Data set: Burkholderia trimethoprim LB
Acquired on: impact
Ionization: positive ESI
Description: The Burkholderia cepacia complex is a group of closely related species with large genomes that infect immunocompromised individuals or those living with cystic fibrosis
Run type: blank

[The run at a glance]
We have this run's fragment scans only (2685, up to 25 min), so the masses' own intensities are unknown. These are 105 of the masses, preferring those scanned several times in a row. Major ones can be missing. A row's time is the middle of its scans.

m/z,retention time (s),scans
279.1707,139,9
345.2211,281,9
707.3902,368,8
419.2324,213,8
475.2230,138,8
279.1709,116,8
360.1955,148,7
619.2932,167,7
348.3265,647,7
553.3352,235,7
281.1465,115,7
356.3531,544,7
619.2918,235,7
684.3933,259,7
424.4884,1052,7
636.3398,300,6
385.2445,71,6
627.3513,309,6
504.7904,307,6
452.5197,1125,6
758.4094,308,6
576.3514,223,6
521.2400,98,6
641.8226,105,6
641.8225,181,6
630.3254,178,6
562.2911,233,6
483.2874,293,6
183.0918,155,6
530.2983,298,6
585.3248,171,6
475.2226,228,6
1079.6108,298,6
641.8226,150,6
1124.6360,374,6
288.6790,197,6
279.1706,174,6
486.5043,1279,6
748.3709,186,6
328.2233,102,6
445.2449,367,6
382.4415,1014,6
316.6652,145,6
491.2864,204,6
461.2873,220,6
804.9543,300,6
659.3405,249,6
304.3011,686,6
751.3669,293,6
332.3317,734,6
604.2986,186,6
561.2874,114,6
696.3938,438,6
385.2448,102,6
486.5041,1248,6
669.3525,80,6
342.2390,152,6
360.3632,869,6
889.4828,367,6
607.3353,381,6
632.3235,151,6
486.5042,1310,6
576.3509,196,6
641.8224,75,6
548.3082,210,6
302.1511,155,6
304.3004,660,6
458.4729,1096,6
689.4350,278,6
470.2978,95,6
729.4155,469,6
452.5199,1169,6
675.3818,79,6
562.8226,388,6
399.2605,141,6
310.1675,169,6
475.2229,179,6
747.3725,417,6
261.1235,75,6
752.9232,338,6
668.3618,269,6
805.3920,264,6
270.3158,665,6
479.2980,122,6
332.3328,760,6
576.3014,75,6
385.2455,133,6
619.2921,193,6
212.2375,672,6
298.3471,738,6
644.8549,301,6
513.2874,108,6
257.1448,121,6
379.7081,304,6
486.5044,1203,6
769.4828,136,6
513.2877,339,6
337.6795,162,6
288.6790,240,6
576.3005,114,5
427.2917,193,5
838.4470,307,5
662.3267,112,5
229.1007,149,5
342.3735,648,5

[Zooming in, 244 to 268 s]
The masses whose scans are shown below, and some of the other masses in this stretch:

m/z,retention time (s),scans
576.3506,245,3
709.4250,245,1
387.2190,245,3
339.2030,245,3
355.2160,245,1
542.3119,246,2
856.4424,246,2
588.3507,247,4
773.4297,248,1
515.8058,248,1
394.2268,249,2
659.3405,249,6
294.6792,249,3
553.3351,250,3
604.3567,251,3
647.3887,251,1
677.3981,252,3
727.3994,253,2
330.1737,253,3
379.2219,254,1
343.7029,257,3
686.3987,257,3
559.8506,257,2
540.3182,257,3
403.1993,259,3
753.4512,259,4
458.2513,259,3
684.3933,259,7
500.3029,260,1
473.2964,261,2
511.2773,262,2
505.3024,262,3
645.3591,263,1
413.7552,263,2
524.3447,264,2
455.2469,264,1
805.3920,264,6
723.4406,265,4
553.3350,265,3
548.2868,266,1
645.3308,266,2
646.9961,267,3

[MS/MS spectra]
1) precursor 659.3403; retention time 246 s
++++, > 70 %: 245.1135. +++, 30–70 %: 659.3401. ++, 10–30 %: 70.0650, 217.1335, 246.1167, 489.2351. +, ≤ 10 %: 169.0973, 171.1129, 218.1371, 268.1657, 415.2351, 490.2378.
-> [M+H]+ of C32H46N6O9; probably CC(NC(=O)C(N)C(C)C)C(=O)N1CCCC1C(=O)NC(Cc1ccccc1)C(=O)N1CCCC1C(=O)NC(CCC(=O)O)C(=O)O or a near isomer. (p = 0.78). Likely class: Carboxylic acids and derivatives.
Peak formulas, by exact mass:
- 70.0650 C4H8N+
- 169.0973 C8H13N2O2+
- 171.1129 C8H15N2O2+
- 217.1335 C13H17N2O+
- 268.1657 C13H22N3O3+
- 489.2351 C24H33N4O7+ (loss of C8H14N2O2)
- 659.3401 precursor

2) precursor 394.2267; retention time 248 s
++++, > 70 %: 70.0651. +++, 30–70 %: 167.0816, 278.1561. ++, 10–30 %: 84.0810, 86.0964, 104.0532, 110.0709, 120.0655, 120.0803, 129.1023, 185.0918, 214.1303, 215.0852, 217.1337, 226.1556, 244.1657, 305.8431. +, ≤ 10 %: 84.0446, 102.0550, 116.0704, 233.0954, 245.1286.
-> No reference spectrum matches. Formula: undetermined. Small ions: 167.0816 C8H11N2O2+, 129.1023 C6H13N2O+, 116.0704 C5H10NO2+, 110.0709 C5H8N3+, 102.0550 C4H8NO2+, 86.0964 C5H12N+, 84.0810 C5H10N+, 84.0446 C4H6NO+, 70.0651 C4H8N+. Possible markers: 84.0810 (lysine or pipecolate immonium), 70.0651 (proline immonium).

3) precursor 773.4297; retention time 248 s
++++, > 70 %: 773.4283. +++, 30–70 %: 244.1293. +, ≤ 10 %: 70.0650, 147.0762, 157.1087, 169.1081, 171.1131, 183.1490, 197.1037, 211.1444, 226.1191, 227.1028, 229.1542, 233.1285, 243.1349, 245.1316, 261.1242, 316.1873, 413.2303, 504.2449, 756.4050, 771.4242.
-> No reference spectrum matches. Formula: undetermined. Small ions: 171.1131 C8H15N2O2+, 169.1081 C7H13N4O+, 147.0762 C5H11N2O3+, 70.0650 C4H8N+.

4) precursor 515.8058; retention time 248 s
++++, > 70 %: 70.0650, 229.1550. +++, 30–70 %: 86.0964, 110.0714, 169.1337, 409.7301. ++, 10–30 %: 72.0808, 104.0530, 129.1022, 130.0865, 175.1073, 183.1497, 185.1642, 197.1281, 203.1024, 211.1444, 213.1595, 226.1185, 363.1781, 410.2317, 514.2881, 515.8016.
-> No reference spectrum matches. Formula: undetermined. Small ions: 169.1337 C9H17N2O+, 130.0865 C6H12NO2+, 129.1022 C6H13N2O+, 110.0714 C5H8N3+, 86.0964 C5H12N+, 72.0808 C4H10N+, 70.0650 C4H8N+. Possible markers: 110.0714 (histidine immonium), 86.0964 (leucine or isoleucine immonium), 70.0650 (proline immonium).

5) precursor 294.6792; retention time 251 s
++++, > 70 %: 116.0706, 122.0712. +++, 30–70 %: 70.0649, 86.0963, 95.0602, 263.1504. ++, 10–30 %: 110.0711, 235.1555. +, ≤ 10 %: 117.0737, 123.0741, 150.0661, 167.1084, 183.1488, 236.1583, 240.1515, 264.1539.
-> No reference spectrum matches. Formula: undetermined. Small ions: 86.0963 C5H12N+, 70.0649 C4H8N+. Possible markers: 86.0963 (leucine or isoleucine immonium), 70.0649 (proline immonium).

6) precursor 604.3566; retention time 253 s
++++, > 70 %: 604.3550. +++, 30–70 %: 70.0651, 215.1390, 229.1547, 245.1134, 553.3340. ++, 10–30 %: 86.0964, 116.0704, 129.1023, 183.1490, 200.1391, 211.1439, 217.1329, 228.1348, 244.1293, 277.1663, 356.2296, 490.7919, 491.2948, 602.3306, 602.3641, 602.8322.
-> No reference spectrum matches. Formula: undetermined. Small ions: 129.1023 C6H13N2O+, 116.0704 C5H10NO2+, 86.0964 C5H12N+, 70.0651 C4H8N+. Possible markers: 86.0964 (leucine or isoleucine immonium), 70.0651 (proline immonium).

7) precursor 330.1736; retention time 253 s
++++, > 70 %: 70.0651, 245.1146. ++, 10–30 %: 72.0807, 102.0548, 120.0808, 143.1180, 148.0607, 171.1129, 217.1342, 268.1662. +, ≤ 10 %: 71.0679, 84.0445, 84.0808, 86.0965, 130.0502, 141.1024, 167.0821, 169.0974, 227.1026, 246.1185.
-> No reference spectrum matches. Formula: undetermined. Small ions: 171.1129 C8H15N2O2+, 143.1180 C7H15N2O+, 141.1024 C7H13N2O+, 130.0502 C5H8NO3+, 102.0548 C4H8NO2+, 86.0965 C5H12N+, 84.0445 C4H6NO+, 72.0807 C4H10N+, 70.0651 C4H8N+. Possible markers: 70.0651 (proline immonium).

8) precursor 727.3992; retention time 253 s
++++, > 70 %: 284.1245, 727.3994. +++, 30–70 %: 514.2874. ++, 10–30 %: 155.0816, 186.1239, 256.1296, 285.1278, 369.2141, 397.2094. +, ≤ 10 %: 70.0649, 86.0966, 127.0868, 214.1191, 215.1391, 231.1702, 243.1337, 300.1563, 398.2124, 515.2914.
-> Ion C32H55N8O11+, likely [M+H]+ of C32H54N8O11; structure open. (p = 0.92). Likely class: Carboxylic acids and derivatives.
Peak formulas, by exact mass:
- 70.0649 C4H8N+
- 86.0966 C5H12N+
- 127.0868 C6H11N2O+
- 155.0816 C7H11N2O2+
- 186.1239 C8H16N3O2+
- 214.1191 C9H16N3O3+
- 215.1391 C10H19N2O3+
- 231.1702 C11H23N2O3+
- 243.1337 C11H19N2O4+
- 514.2874 C23H40N5O8+
- 727.3994 precursor
Ranked candidates for C32H54N8O11 [M+H]+:
- CCC(C)C(NC(=O)C(CCC(=O)O)NC(=O)CNC(=O)C1CCCN1C(=O)C(NC(=O)C(N)CC(N)=O)C(C)C)C(=O)NC(C(=O)O)C(C)C (in silico) 8%
- CC(C)CC(NC(=O)C(CCC(=O)O)NC(=O)CNC(=O)C1CCCN1C(=O)C(NC(=O)C(N)CC(N)=O)C(C)C)C(=O)NC(C(=O)O)C(C)C (in silico) 3%
- something else 89%

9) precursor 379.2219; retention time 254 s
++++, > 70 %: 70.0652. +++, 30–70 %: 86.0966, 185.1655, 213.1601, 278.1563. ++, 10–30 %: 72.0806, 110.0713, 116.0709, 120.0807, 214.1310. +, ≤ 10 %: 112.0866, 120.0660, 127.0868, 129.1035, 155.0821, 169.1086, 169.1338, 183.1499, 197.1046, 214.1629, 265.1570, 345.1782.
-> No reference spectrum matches. Formula: undetermined. Small ions: 169.1338 C9H17N2O+, 127.0868 C6H11N2O+, 116.0709 C5H10NO2+, 112.0866 C5H10N3+, 110.0713 C5H8N3+, 86.0966 C5H12N+, 72.0806 C4H10N+, 70.0652 C4H8N+. Possible markers: 86.0966 (leucine or isoleucine immonium), 70.0652 (proline immonium).

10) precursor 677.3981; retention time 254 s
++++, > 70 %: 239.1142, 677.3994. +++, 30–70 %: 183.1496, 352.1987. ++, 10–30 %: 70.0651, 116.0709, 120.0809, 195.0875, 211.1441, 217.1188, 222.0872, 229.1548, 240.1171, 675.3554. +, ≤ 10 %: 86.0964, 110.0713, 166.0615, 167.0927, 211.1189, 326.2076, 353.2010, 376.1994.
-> Ion C32H53N8O8+, likely [M+H]+ of C32H52N8O8; structure open. (p = 0.96). Likely class: Polypeptides.
Peak formulas, by exact mass:
- 70.0651 C4H8N+
- 86.0964 C5H12N+
- 110.0713 C5H8N3+
- 116.0709 C5H10NO2+
- 166.0615 C7H8N3O2+
- 167.0927 C7H11N4O+
- 195.0875 C8H11N4O2+
- 211.1189 C9H15N4O2+
- 211.1441 C11H19N2O2+
- 222.0872 C10H12N3O3+
- 229.1548 C11H21N2O3+
- 239.1142 C10H15N4O3+
- 352.1987 C16H26N5O4+
- 677.3994 precursor

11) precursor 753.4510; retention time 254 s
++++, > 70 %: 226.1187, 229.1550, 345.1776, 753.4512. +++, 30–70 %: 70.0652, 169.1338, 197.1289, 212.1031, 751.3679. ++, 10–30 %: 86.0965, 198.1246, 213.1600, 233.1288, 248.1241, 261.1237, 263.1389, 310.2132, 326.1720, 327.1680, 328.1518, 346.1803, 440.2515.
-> Tentative composition C35H61N8O10+. (p = 0.58).
Peak formulas, by exact mass:
- 70.0652 C4H8N+
- 86.0965 C5H12N+
- 169.1338 C9H17N2O+
- 197.1289 C10H17N2O2+
- 212.1031 C9H14N3O3+
- 213.1600 C11H21N2O2+
- 226.1187 C10H16N3O3+
- 229.1550 C11H21N2O3+
- 233.1288 C13H17N2O2+
- 248.1241 C9H18N3O5+
- 261.1237 C14H17N2O3+
- 263.1389 C14H19N2O3+
- 310.2132 C16H28N3O3+
- 327.1680 C15H19N8O+
- 328.1518 C15H18N7O2+
- 753.4512 precursor

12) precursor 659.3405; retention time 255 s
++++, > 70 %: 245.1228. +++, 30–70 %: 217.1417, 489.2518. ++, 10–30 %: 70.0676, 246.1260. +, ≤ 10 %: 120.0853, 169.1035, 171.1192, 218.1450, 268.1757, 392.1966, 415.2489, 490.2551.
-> Composition C32H47N6O9+; not identified further. This scan alone may not settle the call.

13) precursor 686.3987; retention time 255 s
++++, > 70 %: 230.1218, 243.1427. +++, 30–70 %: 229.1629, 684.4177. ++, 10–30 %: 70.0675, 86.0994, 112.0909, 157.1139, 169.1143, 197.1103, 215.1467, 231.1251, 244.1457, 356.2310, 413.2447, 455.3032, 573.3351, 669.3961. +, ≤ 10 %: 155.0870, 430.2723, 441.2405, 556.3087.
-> Tentative composition C33H52N9O7+. This scan alone may not settle the call.

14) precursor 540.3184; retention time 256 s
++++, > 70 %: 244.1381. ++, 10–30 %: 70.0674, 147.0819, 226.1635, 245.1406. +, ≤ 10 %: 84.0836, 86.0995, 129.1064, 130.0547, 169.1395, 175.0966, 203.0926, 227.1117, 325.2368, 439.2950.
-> Tentative composition C29H42N5O5+. Another ion of the same compound would help confirm this.

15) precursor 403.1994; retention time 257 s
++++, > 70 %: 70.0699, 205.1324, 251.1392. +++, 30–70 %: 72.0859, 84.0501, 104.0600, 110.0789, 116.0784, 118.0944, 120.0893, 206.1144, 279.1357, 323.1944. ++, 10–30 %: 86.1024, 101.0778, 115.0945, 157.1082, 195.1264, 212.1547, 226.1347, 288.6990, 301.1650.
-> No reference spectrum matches. Formula: undetermined. Small ions: 157.1082 C6H13N4O+.

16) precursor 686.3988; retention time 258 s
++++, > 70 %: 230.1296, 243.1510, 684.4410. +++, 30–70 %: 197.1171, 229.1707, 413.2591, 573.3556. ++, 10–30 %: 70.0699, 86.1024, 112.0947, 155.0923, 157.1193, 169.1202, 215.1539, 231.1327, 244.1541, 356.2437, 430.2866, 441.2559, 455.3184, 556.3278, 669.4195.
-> Ion C33H52N9O7+, likely [M+H]+ of C33H51N9O7; structure open. This scan alone may not settle the call. (p = 0.71).
Peak formulas, by exact mass:
- 155.0923 C6H11N4O+
- 169.1202 C6H13N6+
- 197.1171 C11H17O3+
- 215.1539 C14H19N2+
- 229.1707 C15H21N2+
- 413.2591 C28H33N2O+
- 441.2559 C18H33N8O5+
Ranked candidates for C33H51N9O7 [M+H]+:
- CCC(C)C(NC(=O)C1CCCN1C(=O)C(Cc1ccccc1)NC(=O)C1CCCN1C(=O)CNC(=O)C(N)CCCNC(=N)N)C(=O)O 30%
- something else 70%

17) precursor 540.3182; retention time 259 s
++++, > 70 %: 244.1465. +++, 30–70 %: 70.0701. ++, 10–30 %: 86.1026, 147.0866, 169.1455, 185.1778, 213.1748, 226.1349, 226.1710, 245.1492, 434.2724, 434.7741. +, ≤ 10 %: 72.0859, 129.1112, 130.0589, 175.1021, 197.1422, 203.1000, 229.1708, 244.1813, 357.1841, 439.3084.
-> Tentative composition C29H42N5O5+. Another ion of the same compound would help confirm this. (p = 0.76).
Peak formulas, by exact mass:
- 147.0866 C4H11N4O2+
- 169.1455 C8H17N4+
- 226.1349 C16H18O+•
- 226.1710 C17H22+•
- 244.1465 C16H20O2+•
- 244.1813 C15H22N3+

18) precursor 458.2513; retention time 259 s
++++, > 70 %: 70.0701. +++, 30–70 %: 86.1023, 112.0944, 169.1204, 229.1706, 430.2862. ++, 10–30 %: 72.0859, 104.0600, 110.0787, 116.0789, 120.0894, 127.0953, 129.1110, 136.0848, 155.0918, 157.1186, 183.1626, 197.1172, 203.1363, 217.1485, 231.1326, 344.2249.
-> Tentative composition C22H32N7O4+. This scan alone may not settle the call.

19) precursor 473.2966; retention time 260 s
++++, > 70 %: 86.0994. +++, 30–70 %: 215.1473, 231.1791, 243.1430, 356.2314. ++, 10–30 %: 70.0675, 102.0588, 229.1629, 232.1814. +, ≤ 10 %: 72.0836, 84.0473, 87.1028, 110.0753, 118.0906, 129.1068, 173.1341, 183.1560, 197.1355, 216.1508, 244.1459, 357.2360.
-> Tentative composition C22H41N4O7+. This scan alone may not settle the call. Much of the strong signal is not assigned to this ion.

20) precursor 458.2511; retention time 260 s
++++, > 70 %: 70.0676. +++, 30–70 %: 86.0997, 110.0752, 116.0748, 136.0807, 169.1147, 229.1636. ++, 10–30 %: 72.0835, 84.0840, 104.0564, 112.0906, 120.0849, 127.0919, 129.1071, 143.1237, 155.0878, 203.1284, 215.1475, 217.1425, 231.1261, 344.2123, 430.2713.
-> Tentative composition C22H32N7O4+. This scan alone may not settle the call. Much of the strong signal is not assigned to this ion.

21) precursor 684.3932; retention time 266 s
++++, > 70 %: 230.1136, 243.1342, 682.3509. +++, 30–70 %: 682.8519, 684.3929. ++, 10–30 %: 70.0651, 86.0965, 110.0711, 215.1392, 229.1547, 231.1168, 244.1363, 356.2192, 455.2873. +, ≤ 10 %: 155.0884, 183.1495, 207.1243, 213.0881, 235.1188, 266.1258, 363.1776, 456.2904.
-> Ion C31H54N7O10+, likely [M+H]+ of C31H53N7O10; structure open. (p = 0.89). Likely class: Carboxylic acids and derivatives. This scan alone may not settle the call.
Peak formulas, by exact mass:
- 70.0651 C4H8N+
- 86.0965 C5H12N+
- 110.0711 C5H8N3+
- 207.1243 C10H15N4O+
- 213.0881 C10H9N6+
- 215.1392 C10H19N2O3+
- 229.1547 C11H21N2O3+
- 230.1136 C9H16N3O4+
- 235.1188 C11H15N4O2+
- 363.1776 C16H23N6O4+
- 455.2873 C22H39N4O6+
- 684.3929 precursor

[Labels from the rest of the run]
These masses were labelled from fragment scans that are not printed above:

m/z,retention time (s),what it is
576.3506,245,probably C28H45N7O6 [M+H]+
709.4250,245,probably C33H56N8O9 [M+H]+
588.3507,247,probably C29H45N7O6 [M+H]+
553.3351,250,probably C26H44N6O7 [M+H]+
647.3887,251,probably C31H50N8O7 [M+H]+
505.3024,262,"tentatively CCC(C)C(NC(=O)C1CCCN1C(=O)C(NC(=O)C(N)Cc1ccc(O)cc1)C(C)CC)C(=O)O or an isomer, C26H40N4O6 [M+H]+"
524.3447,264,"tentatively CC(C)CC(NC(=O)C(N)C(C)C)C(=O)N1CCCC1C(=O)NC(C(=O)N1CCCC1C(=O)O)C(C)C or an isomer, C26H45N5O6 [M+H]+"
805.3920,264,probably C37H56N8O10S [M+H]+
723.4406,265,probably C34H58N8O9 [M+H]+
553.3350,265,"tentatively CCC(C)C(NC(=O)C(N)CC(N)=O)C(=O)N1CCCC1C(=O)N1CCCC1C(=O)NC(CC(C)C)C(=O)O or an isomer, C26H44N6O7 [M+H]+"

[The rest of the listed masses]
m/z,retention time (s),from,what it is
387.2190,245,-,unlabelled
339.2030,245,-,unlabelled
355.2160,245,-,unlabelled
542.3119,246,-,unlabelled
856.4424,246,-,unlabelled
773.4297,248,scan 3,unlabelled
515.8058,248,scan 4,unlabelled
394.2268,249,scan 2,unlabelled
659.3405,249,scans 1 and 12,"likely CC(NC(=O)C(N)C(C)C)C(=O)N1CCCC1C(=O)NC(Cc1ccccc1)C(=O)N1CCCC1C(=O)NC(CCC(=O)O)C(=O)O or an isomer, C32H46N6O9 [M+H]+"
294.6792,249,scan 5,unlabelled
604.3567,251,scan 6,unlabelled
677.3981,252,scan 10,probably C32H52N8O8 [M+H]+
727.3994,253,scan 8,probably C32H54N8O11 [M+H]+
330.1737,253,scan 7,unlabelled
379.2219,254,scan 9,unlabelled
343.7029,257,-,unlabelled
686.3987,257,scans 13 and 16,probably C33H51N9O7 [M+H]+
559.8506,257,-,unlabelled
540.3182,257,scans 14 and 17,tentatively C29H42N5O5+
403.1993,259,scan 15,unlabelled
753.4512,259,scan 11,tentatively C35H61N8O10+
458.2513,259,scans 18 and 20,tentatively C22H32N7O4+
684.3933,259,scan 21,probably C31H53N7O10 [M+H]+
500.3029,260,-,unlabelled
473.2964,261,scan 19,tentatively C22H41N4O7+ (the spectrum may be mixed)
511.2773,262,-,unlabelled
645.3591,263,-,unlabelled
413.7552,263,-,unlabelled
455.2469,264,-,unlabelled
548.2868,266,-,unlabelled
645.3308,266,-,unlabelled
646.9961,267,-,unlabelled